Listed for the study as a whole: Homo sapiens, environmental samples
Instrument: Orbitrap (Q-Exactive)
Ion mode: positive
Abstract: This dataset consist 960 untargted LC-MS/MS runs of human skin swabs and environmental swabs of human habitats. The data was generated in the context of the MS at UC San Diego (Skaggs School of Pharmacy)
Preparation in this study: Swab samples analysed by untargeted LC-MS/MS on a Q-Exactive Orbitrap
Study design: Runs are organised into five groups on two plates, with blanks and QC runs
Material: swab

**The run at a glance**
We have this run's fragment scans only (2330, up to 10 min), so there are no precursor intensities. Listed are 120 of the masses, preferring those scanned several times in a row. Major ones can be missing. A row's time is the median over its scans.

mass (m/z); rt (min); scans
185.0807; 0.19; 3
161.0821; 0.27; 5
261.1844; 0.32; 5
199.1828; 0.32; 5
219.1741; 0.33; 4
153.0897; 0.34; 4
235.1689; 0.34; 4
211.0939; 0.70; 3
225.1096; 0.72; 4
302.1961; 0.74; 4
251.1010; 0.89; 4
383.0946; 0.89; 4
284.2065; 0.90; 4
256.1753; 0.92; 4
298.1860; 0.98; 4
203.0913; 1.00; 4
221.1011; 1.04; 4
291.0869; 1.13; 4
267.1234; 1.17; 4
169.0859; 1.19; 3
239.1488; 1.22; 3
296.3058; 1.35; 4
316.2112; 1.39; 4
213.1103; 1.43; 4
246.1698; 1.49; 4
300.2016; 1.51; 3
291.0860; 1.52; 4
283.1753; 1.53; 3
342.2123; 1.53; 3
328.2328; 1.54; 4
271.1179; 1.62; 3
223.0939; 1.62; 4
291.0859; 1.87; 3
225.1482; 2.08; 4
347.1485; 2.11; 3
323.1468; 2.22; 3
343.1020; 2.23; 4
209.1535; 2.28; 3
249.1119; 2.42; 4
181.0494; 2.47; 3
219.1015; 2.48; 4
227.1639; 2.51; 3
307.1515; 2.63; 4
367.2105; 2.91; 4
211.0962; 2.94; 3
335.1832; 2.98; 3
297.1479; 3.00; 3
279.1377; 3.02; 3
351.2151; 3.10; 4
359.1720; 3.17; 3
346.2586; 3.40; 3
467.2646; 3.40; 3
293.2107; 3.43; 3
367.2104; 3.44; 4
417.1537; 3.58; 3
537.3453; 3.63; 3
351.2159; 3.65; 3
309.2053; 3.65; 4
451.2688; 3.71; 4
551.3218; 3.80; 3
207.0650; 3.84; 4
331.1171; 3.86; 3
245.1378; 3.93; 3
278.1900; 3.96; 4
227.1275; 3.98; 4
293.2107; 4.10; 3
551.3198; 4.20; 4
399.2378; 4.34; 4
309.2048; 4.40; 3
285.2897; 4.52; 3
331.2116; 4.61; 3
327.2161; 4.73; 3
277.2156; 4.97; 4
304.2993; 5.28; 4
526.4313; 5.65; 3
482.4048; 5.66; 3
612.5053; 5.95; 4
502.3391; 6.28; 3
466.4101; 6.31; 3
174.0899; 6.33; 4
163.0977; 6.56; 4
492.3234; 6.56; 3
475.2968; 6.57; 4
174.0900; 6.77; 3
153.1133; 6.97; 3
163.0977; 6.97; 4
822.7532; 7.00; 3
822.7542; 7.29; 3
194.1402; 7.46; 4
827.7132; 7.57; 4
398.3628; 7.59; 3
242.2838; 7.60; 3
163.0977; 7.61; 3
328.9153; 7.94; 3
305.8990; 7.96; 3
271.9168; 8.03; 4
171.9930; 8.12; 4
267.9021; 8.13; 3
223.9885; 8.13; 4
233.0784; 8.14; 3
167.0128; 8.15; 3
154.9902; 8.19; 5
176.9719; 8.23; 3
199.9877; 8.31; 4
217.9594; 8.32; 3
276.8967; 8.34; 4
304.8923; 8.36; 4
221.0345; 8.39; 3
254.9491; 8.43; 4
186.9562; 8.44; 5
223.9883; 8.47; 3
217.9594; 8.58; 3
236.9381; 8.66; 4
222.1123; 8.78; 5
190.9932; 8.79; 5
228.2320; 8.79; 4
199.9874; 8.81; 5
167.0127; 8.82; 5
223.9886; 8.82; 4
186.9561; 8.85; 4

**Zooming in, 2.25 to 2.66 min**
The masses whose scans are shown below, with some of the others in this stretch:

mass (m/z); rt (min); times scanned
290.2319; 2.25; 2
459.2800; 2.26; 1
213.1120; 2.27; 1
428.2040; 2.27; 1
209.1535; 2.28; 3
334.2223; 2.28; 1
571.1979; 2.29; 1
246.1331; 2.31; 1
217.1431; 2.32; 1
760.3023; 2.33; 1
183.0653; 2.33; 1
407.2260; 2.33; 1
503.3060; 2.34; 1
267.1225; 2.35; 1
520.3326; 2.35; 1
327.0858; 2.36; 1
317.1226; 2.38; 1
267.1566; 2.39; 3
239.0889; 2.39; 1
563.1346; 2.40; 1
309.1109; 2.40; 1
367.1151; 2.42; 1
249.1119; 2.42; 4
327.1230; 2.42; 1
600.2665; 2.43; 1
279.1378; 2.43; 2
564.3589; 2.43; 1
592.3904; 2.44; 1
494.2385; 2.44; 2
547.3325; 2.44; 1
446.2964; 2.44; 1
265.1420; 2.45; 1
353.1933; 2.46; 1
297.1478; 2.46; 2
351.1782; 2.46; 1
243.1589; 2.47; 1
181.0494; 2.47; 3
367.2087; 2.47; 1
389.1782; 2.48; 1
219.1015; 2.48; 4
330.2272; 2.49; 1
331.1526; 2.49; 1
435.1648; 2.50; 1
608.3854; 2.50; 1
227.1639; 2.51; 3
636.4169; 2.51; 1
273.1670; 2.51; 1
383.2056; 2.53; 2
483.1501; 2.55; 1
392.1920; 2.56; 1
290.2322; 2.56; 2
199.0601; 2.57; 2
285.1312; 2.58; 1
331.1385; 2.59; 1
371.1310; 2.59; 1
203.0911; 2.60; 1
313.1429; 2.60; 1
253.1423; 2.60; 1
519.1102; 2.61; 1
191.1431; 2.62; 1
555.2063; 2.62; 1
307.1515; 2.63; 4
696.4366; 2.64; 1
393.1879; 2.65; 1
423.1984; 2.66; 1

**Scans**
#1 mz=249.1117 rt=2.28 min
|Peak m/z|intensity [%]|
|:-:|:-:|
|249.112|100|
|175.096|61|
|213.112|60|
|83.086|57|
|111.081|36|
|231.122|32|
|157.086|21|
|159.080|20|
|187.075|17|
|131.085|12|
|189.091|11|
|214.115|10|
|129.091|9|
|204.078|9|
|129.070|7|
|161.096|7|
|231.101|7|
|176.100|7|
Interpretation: Composition C14H17O4+; not identified further. Confidence 0.94.
Assigned peaks:
- 83.086 = C6H11+
- 111.081 = C7H11O+
- 129.070 = C10H9+
- 129.091 = C7H13O2+
- 131.085 = C10H11+
- 157.086 = C8H13O3+
- 159.080 = C11H11O+
- 161.096 = C11H13O+
- 187.075 = C12H11O2+
- 189.091 = C12H13O2+
- 204.078 = C12H12O3+•
- 231.101 = C14H15O3+
- 249.112 = precursor

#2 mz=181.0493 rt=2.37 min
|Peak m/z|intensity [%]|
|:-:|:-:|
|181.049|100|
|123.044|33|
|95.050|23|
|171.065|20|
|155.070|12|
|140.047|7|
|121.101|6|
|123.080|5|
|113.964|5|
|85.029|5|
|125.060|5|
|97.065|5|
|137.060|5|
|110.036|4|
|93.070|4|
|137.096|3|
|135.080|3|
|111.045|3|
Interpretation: Composition C9H9O4+; not identified further. Possibly formed in the source. Confidence 1.00.
Assigned peaks:
- 85.029 = C4H5O2+
- 93.070 = C7H9+
- 95.050 = C6H7O+
- 97.065 = C6H9O+
- 110.036 = C6H6O2+•
- 111.045 = C6H7O2+
- 123.044 = C7H7O2+
- 125.060 = C7H9O2+
- 137.060 = C8H9O2+
- 140.047 = C7H8O3+•
- 181.049 = precursor

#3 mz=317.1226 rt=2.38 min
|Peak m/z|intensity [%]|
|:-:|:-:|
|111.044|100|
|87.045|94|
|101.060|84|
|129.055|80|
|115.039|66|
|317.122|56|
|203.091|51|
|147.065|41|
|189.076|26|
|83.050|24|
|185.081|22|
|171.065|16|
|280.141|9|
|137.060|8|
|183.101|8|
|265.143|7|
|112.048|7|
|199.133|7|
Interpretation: Tentative composition C14H21O8+. Confidence 0.89.
Assigned peaks:
- 83.050 = C5H7O+
- 87.045 = C4H7O2+
- 101.060 = C5H9O2+
- 111.044 = C6H7O2+
- 115.039 = C5H7O3+
- 129.055 = C6H9O3+
- 137.060 = C8H9O2+
- 147.065 = C6H11O4+
- 171.065 = C8H11O4+
- 183.101 = C10H15O3+
- 185.081 = C9H13O4+
- 189.076 = C8H13O5+
- 199.133 = C11H19O3+
- 203.091 = C9H15O5+
- 317.122 = precursor

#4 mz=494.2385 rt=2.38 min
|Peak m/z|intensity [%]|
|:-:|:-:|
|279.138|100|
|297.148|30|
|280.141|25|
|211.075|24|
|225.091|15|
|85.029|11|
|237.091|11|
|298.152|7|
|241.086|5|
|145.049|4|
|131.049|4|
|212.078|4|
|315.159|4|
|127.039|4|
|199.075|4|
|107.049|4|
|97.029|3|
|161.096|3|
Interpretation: Likely formula C25H32O9 ([M+NH4]+, ion C25H36NO9+).

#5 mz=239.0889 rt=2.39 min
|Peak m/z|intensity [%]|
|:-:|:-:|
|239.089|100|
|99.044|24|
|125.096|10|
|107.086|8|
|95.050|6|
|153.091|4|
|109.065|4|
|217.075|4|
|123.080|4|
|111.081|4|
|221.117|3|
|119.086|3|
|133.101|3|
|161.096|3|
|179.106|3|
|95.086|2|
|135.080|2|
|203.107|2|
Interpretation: Likely formula C10H16O5 ([M+Na]+, ion C10H16NaO5+). Confidence 0.86.
Assigned peaks:
- 95.050 = C6H7O+
- 95.086 = C7H11+
- 99.044 = C5H7O2+
- 107.086 = C8H11+
- 109.065 = C7H9O+
- 111.081 = C7H11O+
- 119.086 = C9H11+
- 123.080 = C8H11O+
- 135.080 = C9H11O+
- 153.091 = C9H13O2+
- 239.089 = precursor

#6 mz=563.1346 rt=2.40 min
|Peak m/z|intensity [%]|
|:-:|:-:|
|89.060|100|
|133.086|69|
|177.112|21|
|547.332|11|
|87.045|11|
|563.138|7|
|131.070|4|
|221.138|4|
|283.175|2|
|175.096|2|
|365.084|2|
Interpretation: Tentatively COc1cc(C(=O)OCC2OC(Oc3c(OC)cc(C(=O)O)cc3OC)C(O)C(O)C2O)cc(OC)c1O or a related isomer (C24H28O14, [M+Na]+). Confidence 0.52. Class: Tannins.
Assigned peaks:
- 87.045 = C4H7O2+
- 89.060 = C4H9O2+
- 131.070 = C6H11O3+
- 133.086 = C6H13O3+
- 177.112 = C8H17O4+
- 563.138 = precursor
Chance of each structure for C24H28O14 [M+Na]+:
- 41% COc1cc(C(=O)OCC2OC(Oc3c(OC)cc(C(=O)O)cc3OC)C(O)C(O)C2O)cc(OC)c1O
- 12% COc1cc(C(=O)OCC2OC(OC(=O)c3cc(OC)c(O)c(OC)c3)C(O)C(O)C2O)cc(OC)c1O
- 47% not listed

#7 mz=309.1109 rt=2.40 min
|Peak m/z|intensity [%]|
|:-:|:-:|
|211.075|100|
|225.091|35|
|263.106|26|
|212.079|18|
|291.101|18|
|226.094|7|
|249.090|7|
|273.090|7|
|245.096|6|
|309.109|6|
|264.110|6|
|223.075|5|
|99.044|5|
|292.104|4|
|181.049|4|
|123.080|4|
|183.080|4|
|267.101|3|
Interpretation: Tentative composition C19H17O4+. Confidence 0.58.
Assigned peaks:
- 99.044 = C5H7O2+
- 211.075 = C14H11O2+
- 223.075 = C15H11O2+
- 225.091 = C15H13O2+
- 245.096 = C18H13O+
- 249.090 = C17H13O2+
- 263.106 = C18H15O2+
- 273.090 = C19H13O2+
- 291.101 = C19H15O3+
- 309.109 = precursor
Chance of each structure for C19H16O4 [M+H]+:
- 7% O=C1C=Cc2ccc(O)c(c2)-c2cc(ccc2O)CCC(=O)C1 (in silico)
- 4% O=C1C=CC(=O)Cc2ccc(O)c(c2)-c2cc(ccc2O)CC1 (in silico)
- 89% not listed

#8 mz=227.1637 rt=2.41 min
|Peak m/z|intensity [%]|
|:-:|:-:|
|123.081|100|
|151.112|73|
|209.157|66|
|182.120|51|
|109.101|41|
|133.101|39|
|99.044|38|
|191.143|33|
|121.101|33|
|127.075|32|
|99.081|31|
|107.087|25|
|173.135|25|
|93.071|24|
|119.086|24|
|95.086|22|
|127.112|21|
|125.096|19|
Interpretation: Likely formula C13H22O3 ([M+H]+, ion C13H23O3+). Confidence 0.98.
Assigned peaks:
- 95.086 = C7H11+
- 99.044 = C5H7O2+
- 99.081 = C6H11O+
- 109.101 = C8H13+
- 119.086 = C9H11+
- 121.101 = C9H13+
- 123.081 = C8H11O+
- 127.075 = C7H11O2+
- 127.112 = C8H15O+
- 133.101 = C10H13+
- 151.112 = C10H15O+
- 191.143 = C13H19O+

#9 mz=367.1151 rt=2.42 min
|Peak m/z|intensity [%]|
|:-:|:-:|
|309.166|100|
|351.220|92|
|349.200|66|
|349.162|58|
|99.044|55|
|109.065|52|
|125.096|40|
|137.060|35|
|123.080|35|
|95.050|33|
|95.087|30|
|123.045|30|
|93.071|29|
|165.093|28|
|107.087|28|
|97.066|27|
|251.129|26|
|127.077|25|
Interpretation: Small ions: 123.045 C7H7O2+, 109.065 C7H9O+, 99.044 C5H7O2+, 95.050 C6H7O+.

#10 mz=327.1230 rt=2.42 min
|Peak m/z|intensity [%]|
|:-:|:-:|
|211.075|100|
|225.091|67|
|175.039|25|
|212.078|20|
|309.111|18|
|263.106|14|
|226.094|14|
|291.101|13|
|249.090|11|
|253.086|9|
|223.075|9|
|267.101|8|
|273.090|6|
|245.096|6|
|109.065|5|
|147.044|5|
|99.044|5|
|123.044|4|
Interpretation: Composition C19H19O5+; not identified further. Confidence 0.99.
Assigned peaks:
- 99.044 = C5H7O2+
- 109.065 = C7H9O+
- 123.044 = C7H7O2+
- 147.044 = C9H7O2+
- 175.039 = C10H7O3+
- 211.075 = C14H11O2+
- 223.075 = C15H11O2+
- 225.091 = C15H13O2+
- 245.096 = C18H13O+
- 249.090 = C17H13O2+
- 253.086 = C16H13O3+
- 263.106 = C18H15O2+
- 267.101 = C17H15O3+
- 273.090 = C19H13O2+
- 291.101 = C19H15O3+
- 309.111 = C19H17O4+

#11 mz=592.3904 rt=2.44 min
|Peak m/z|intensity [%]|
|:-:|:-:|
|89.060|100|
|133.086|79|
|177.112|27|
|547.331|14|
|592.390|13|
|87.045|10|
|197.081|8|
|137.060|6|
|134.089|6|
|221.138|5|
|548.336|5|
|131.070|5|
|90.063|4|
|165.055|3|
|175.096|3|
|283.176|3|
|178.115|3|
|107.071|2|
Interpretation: Likely formula C26H54O13 ([M+NH4]+, ion C26H58NO13+). Confidence 0.77. Class: Organooxygen compounds.
Assigned peaks:
- 87.045 = C4H7O2+
- 89.060 = C4H9O2+
- 131.070 = C6H11O3+
- 133.086 = C6H13O3+
- 137.060 = C8H9O2+
- 177.112 = C8H17O4+
- 197.081 = C10H13O4+
- 221.138 = C10H21O5+
- 547.331 = C24H51O13+
- 592.390 = precursor
Chance of each structure for C26H54O13 [M+NH4]+:
- 43% CCOCCOCCOCCOCCOCCOCCOCCOCCOCCOCCOCCOCCO
- 5% OCCOCCOCCOCCOCCOCCCCOCCOCCOCCOCCOCCOCCO
- 52% not listed

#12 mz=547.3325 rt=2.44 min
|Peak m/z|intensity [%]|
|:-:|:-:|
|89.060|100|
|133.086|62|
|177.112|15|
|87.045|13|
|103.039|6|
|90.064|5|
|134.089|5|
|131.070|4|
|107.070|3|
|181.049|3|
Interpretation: [M+H]+ of C24H50O13, probably dodecaethylene glycol, OCCOCCOCCOCCOCCOCCOCCOCCOCCOCCOCCOCCO. Confidence 0.83. Class: Organooxygen compounds.
Assigned peaks:
- 87.045 = C4H7O2+
- 89.060 = C4H9O2+ (piece *CCOCCO)
- 103.039 = C4H7O3+
- 133.086 = C6H13O3+ (piece *CCOCCOCCO)
- 177.112 = C8H17O4+ (piece *CCOCCOCCOCCO)
Chance of each structure for C24H50O13 [M+H]+:
- 83% dodecaethylene glycol, OCCOCCOCCOCCOCCOCCOCCOCCOCCOCCOCCOCCO
- 17% not listed

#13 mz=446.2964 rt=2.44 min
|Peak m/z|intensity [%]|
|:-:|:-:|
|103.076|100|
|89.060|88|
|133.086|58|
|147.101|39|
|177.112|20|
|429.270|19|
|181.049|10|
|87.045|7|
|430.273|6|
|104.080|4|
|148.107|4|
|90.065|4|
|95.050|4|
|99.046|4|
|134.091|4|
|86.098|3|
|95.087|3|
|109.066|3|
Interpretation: [M+NH4]+ of C19H40O10, probably nonaethylene glycol monomethyl ether, COCCOCCOCCOCCOCCOCCOCCOCCOCCO. Confidence 0.72. Class: Organooxygen compounds.
Assigned peaks:
- 87.045 = C4H7O2+
- 89.060 = C4H9O2+
- 103.076 = C5H11O2+ (piece *CCOCCOC)
- 133.086 = C6H13O3+
- 147.101 = C7H15O3+ (piece *CCOCCOCCOC)
- 177.112 = C8H17O4+
- 181.049 = C9H9O4+
- 429.270 = C19H41O10+
Chance of each structure for C19H40O10 [M+NH4]+:
- 72% nonaethylene glycol monomethyl ether, COCCOCCOCCOCCOCCOCCOCCOCCOCCO
- 28% not listed

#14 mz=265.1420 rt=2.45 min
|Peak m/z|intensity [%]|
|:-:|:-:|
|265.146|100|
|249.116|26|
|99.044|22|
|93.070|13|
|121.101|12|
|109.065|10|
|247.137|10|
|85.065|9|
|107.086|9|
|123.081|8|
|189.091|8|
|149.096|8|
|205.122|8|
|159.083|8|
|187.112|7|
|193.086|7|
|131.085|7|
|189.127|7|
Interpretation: Mass differences fit C2H4O2 to 205.122. Small ions: 131.085 C10H11+, 121.101 C9H13+, 109.065 C7H9O+, 107.086 C8H11+, 99.044 C5H7O2+, 93.070 C7H9+, 85.065 C5H9O+.

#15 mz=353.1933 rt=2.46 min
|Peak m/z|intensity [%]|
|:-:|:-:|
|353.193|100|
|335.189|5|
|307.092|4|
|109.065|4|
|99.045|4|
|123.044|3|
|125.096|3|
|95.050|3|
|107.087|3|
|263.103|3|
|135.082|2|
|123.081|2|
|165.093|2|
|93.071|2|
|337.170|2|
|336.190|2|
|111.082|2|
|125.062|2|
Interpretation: Tentative composition C17H30NaO6+. The call may need more than this one scan.

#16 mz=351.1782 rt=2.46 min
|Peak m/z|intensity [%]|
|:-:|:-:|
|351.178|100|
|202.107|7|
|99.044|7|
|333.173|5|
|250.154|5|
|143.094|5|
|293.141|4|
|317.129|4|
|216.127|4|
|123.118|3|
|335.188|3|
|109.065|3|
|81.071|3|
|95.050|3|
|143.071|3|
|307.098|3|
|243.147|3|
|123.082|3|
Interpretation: Tentative composition C17H28NaO6+. The call may need more than this one scan.

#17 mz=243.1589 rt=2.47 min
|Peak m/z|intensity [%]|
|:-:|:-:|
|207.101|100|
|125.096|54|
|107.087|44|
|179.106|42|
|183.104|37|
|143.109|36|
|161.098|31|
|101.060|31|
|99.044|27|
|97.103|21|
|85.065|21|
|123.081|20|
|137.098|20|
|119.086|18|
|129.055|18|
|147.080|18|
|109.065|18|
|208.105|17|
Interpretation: Likely formula C13H22O4 ([M+H]+, ion C13H23O4+). Confidence 0.90.
Assigned peaks:
- 85.065 = C5H9O+
- 99.044 = C5H7O2+
- 101.060 = C5H9O2+
- 109.065 = C7H9O+
- 119.086 = C9H11+
- 123.081 = C8H11O+
- 129.055 = C6H9O3+
- 147.080 = C10H11O+
- 179.106 = C11H15O2+

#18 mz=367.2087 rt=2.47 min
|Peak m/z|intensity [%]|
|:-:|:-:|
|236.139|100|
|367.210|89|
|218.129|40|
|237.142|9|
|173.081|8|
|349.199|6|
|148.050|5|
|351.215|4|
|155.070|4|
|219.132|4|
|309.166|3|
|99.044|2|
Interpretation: Tentatively delta14-9-PhytoF, CCC(O)C=CC(O)C1CC(O)C(CCCCCCCC(=O)O)O1 or a related isomer (C18H32O6, [M+Na]+). A better scan would help confirm this. Confidence 0.54.
Assigned peaks:
- 173.081 = C8H13O4+
- 349.199 = C18H30NaO5+
- 367.210 = precursor
Chance of each structure for C18H32O6 [M+Na]+:
- 13% delta14-9-PhytoF, CCC(O)C=CC(O)C1CC(O)C(CCCCCCCC(=O)O)O1
- 6% delta10-13-PhytoF, CCC1OC(C(O)C=CC(O)CCCCCCCC(=O)O)CC1O
- 6% delta14-10-PhytoF, CCC(O)C=CC1OC(C(O)CCCCCCCC(=O)O)CC1O
- 5% FA 18:2+4O, CCC(O)C1CC(O)C(C=CC(O)CCCCCCCC(=O)O)O1
- 4% CCC(O)C1CC(O)C(CC=CCC(O)CCCCCC(=O)O)O1
- 66% not listed

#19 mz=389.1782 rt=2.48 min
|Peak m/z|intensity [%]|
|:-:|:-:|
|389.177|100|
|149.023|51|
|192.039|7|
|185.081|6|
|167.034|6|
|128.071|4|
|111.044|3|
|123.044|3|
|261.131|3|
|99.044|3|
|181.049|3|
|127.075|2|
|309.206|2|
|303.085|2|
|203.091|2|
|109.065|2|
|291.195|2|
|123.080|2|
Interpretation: Tentative composition C16H30NaO9+. This ion alone may not settle the call. Confidence 0.51.
Assigned peaks:
- 99.044 = C5H7O2+
- 111.044 = C6H7O2+
- 123.044 = C7H7O2+
- 127.075 = C7H11O2+
- 149.023 = C8H5O3+
- 167.034 = C8H7O4+
- 181.049 = C9H9O4+
- 185.081 = C9H13O4+
- 203.091 = C9H15O5+
- 261.131 = C10H22NaO6+
- 389.177 = precursor

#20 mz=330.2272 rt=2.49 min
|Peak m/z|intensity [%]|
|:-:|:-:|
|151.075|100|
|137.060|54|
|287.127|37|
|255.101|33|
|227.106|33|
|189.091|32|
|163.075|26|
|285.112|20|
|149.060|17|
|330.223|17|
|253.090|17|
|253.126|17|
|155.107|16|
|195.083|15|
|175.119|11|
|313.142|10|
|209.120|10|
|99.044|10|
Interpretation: Tentative composition C17H32NO5+.

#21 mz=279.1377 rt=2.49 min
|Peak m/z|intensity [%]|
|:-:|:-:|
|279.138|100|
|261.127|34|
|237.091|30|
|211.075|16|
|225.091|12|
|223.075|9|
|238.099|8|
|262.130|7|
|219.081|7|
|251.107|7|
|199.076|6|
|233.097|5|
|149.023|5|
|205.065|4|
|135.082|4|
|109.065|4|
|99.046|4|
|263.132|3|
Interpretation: Likely formula C19H18O2 ([M+H]+, ion C19H19O2+). Confidence 0.85.
Assigned peaks:
- 109.065 = C7H9O+
- 199.076 = C13H11O2+
- 205.065 = C15H9O+
- 211.075 = C14H11O2+
- 219.081 = C16H11O+
- 223.075 = C15H11O2+
- 225.091 = C15H13O2+
- 233.097 = C17H13O+
- 237.091 = C16H13O2+
- 238.099 = C16H14O2+•
- 251.107 = C17H15O2+
- 261.127 = C19H17O+
- 279.138 = precursor
Chance of each structure for C19H18O2 [M+H]+:
- 20% Oc1ccc2cc1-c1cc(ccc1O)CCC=CC=CC2
- 8% Oc1ccc2cc1Oc1ccc(cc1)CCC=CC=CC2
- 72% not listed

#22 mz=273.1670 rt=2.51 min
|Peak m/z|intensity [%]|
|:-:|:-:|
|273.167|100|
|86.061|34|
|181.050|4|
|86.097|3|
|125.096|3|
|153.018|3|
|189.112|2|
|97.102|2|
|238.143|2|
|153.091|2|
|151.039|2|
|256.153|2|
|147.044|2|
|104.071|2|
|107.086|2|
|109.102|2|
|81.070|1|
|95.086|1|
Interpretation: Small ions: 97.102 C7H13+.

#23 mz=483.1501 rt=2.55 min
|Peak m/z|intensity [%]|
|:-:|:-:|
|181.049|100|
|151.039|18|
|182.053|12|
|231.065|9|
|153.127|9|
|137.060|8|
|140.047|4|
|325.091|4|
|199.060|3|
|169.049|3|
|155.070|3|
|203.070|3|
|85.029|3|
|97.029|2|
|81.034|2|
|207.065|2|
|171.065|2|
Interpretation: Tentatively COc1cc(OC2OC(COC(=O)c3cc(OC)c(O)c(OC)c3)C(O)C(O)C2O)ccc1O or a related isomer (C22H26O12, [M+H]+). Confidence 0.51. Class: Tannins.
Assigned peaks:
- 137.060 = C8H9O2+
- 151.039 = C8H7O3+
- 153.127 = C10H17O+
- 181.049 = C9H9O4+
- 231.065 = C13H11O4+
Chance of each structure for C22H26O12 [M+H]+:
- 16% COc1cc(OC2OC(COC(=O)c3cc(OC)c(O)c(OC)c3)C(O)C(O)C2O)ccc1O
- 4% 4-Hydroxy-2-methoxyphenol 1-O-(6-O-syringoyl)glucoside, COc1cc(O)ccc1OC1OC(COC(=O)c2cc(OC)c(O)c(OC)c2)C(O)C(O)C1O
- 80% not listed

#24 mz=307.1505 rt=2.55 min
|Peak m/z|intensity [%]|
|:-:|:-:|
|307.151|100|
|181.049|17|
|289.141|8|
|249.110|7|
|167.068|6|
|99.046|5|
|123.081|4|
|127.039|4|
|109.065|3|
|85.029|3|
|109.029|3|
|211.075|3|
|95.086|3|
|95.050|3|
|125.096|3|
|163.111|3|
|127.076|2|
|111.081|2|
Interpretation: Likely formula C15H24O5 ([M+Na]+, ion C15H24NaO5+). Confidence 0.80.
Assigned peaks:
- 85.029 = C4H5O2+
- 95.050 = C6H7O+
- 95.086 = C7H11+
- 109.029 = C6H5O2+
- 109.065 = C7H9O+
- 111.081 = C7H11O+
- 123.081 = C8H11O+
- 127.039 = C6H7O3+
- 127.076 = C7H11O2+
- 163.111 = C11H15O+
- 167.068 = C7H12NaO3+
- 181.049 = C9H9O4+
- 249.110 = C12H18NaO4+
- 289.141 = C15H22NaO4+
- 307.151 = precursor

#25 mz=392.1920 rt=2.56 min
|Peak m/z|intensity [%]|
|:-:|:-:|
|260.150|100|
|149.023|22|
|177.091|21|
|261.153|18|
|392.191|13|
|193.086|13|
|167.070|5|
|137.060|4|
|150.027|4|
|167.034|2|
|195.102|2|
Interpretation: Probably not a sample metabolite as such: magnesium adduct ion, MgC16H33N2O5Cl+. Confidence 0.54.

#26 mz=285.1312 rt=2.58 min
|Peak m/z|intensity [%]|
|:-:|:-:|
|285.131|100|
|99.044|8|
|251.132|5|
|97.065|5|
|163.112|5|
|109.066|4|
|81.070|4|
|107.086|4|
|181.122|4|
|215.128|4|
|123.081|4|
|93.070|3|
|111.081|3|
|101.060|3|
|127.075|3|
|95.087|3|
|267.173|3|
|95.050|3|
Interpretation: Tentative composition C12H22NaO6+. A better scan would help confirm this. Confidence 0.67.
Assigned peaks:
- 81.070 = C6H9+
- 93.070 = C7H9+
- 95.050 = C6H7O+
- 97.065 = C6H9O+
- 99.044 = C5H7O2+
- 101.060 = C5H9O2+
- 107.086 = C8H11+
- 111.081 = C7H11O+
- 123.081 = C8H11O+
- 127.075 = C7H11O2+
- 163.112 = C11H15O+
- 181.122 = C11H17O2+
- 215.128 = C11H19O4+
- 285.131 = precursor

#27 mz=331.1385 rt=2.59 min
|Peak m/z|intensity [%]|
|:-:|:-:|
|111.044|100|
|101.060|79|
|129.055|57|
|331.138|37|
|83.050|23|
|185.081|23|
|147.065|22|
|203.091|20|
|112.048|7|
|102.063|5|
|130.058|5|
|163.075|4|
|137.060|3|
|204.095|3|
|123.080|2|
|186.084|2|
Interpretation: Tentative composition C15H23O8+. Confidence 0.59.
Assigned peaks:
- 83.050 = C5H7O+
- 101.060 = C5H9O2+
- 111.044 = C6H7O2+
- 129.055 = C6H9O3+
- 147.065 = C6H11O4+
- 185.081 = C9H13O4+
- 203.091 = C9H15O5+
- 331.138 = precursor

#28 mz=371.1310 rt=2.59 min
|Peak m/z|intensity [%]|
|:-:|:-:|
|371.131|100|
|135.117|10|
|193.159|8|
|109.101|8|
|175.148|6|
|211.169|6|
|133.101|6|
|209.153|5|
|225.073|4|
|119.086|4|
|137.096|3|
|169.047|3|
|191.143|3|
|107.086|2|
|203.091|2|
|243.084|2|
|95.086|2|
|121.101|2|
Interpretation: Tentative composition C15H24NaO9+. Confidence 0.59.
Assigned peaks:
- 95.086 = C7H11+
- 107.086 = C8H11+
- 109.101 = C8H13+
- 119.086 = C9H11+
- 121.101 = C9H13+
- 133.101 = C10H13+
- 135.117 = C10H15+
- 137.096 = C9H13O+
- 169.047 = C6H10NaO4+
- 175.148 = C13H19+
- 191.143 = C13H19O+
- 203.091 = C9H15O5+
- 209.153 = C13H21O2+
- 225.073 = C9H14NaO5+
- 243.084 = C9H16NaO6+
- 371.131 = precursor

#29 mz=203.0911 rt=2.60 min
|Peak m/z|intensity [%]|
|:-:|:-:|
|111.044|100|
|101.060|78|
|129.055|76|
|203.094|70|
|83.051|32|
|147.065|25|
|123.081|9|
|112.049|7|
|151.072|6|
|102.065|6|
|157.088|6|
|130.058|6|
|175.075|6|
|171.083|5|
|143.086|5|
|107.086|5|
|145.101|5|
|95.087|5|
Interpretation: Tentative formulas, best first: C9H15O5+ 0.89. If right, neutral C9H14O5, [M+H]+. Under C9H15O5+: assigned ions: 147.065 C6H11O4+, 129.055 C6H9O3+, 123.081 C8H11O+, 111.044 C6H7O2+, 107.086 C8H11+, 101.060 C5H9O2+.

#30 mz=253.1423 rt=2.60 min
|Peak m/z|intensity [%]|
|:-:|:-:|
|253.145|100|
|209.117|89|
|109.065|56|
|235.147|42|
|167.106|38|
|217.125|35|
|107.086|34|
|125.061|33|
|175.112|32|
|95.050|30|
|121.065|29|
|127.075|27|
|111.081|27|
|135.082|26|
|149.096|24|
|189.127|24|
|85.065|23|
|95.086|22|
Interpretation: Tentative composition C14H21O4+. Confidence 0.88.
Assigned peaks:
- 85.065 = C5H9O+
- 95.050 = C6H7O+
- 95.086 = C7H11+
- 107.086 = C8H11+
- 109.065 = C7H9O+
- 111.081 = C7H11O+
- 121.065 = C8H9O+
- 127.075 = C7H11O2+
- 149.096 = C10H13O+
- 167.106 = C10H15O2+
- 175.112 = C12H15O+
- 189.127 = C13H17O+
- 209.117 = C12H17O3+
- 253.145 = precursor

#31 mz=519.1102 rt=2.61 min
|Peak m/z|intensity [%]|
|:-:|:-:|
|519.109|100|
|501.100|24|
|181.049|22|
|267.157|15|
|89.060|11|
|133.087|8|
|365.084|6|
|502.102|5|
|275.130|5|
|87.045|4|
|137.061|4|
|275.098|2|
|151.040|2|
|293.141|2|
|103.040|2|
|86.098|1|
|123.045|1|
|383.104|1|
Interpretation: Likely formula C22H24O13 ([M+Na]+, ion C22H24NaO13+). Confidence 0.87.
Assigned peaks:
- 89.060 = C4H9O2+
- 181.049 = C9H9O4+
- 365.084 = C15H18NaO9+
- 501.100 = C22H22NaO12+
- 519.109 = precursor

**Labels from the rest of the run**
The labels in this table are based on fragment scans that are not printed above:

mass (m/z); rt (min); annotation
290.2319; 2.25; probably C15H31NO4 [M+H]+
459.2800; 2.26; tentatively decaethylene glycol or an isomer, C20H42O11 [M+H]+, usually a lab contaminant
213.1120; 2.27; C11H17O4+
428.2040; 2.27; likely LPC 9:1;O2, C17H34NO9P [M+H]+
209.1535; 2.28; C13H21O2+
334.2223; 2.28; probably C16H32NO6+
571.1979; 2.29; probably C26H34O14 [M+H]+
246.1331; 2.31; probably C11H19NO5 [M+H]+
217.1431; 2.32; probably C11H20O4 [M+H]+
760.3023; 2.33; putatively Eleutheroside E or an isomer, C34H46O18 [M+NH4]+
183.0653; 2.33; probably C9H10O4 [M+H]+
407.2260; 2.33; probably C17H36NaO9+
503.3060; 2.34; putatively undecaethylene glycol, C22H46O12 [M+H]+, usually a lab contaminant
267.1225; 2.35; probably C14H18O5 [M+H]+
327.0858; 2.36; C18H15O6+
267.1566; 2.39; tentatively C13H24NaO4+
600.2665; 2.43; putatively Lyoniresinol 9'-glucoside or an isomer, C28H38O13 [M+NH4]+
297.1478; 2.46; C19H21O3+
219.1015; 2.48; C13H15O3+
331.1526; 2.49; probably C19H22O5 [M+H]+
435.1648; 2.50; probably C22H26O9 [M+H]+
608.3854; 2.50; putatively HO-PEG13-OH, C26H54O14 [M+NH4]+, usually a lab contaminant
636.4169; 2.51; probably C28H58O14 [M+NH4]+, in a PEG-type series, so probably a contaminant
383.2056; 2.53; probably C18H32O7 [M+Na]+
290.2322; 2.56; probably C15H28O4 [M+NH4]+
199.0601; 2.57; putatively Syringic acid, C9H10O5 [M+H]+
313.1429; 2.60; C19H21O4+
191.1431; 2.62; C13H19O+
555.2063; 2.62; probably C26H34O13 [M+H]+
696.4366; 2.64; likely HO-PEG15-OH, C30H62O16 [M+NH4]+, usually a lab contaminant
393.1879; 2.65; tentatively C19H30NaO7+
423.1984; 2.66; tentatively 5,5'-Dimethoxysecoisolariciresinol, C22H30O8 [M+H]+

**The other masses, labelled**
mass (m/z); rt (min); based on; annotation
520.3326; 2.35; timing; probably [M+NH4]+ of the molecule that gives 503.3060 (putatively undecaethylene glycol), usually a lab contaminant
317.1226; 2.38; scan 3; tentatively C14H21O8+
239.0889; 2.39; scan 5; probably C10H16O5 [M+Na]+
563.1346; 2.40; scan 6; tentatively COc1cc(C(=O)OCC2OC(Oc3c(OC)cc(C(=O)O)cc3OC)C(O)C(O)C2O)cc(OC)c1O or an isomer, C24H28O14 [M+Na]+
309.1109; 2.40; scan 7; tentatively C19H17O4+
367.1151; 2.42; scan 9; unknown
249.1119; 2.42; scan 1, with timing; probably [M+H-H2O]+ of the molecule that gives 267.1225 (C14H18O5)
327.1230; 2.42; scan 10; C19H19O5+
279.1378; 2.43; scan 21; probably C19H18O2 [M+H]+
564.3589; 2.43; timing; probably [M+NH4]+ of the molecule that gives 547.3325 (likely dodecaethylene glycol), usually a lab contaminant
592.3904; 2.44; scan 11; probably C26H54O13 [M+NH4]+, in a PEG-type series, so probably a contaminant
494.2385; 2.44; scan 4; probably C25H32O9 [M+NH4]+
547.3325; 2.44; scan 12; likely dodecaethylene glycol, C24H50O13 [M+H]+, usually a lab contaminant
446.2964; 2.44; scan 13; likely nonaethylene glycol monomethyl ether, C19H40O10 [M+NH4]+, usually a lab contaminant
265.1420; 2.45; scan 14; unknown
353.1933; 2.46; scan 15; tentatively C17H30NaO6+
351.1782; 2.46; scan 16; tentatively C17H28NaO6+
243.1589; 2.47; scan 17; probably C13H22O4 [M+H]+
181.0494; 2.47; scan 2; C9H9O4+
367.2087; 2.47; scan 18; tentatively delta14-9-PhytoF or an isomer, C18H32O6 [M+Na]+
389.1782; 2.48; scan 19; tentatively C16H30NaO9+
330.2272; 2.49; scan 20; tentatively C17H32NO5+
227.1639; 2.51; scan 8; probably C13H22O3 [M+H]+
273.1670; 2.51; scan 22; unknown
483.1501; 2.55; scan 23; tentatively COc1cc(OC2OC(COC(=O)c3cc(OC)c(O)c(OC)c3)C(O)C(O)C2O)ccc1O or an isomer, C22H26O12 [M+H]+
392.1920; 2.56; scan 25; probably a magnesium adduct ion
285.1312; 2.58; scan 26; tentatively C12H22NaO6+
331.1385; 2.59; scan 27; tentatively C15H23O8+
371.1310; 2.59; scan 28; tentatively C15H24NaO9+
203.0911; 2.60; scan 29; unknown
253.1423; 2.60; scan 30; tentatively C14H21O4+
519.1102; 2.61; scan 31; probably C22H24O13 [M+Na]+
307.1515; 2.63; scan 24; probably C15H24O5 [M+Na]+

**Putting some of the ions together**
- At 2.34 min, 2 masses probably come from one molecule, putatively undecaethylene glycol (C22H46O12), usually a lab contaminant: 503.3060 [M+H]+ and 520.3326 [M+NH4]+.
- At 2.35 min, 2 masses probably come from one molecule, C14H18O5: 267.1225 [M+H]+ and 249.1119 [M+H-H2O]+.
- At 2.44 min, 2 masses probably come from one molecule, likely dodecaethylene glycol (C24H50O13), usually a lab contaminant: 547.3325 [M+H]+ and 564.3589 [M+NH4]+.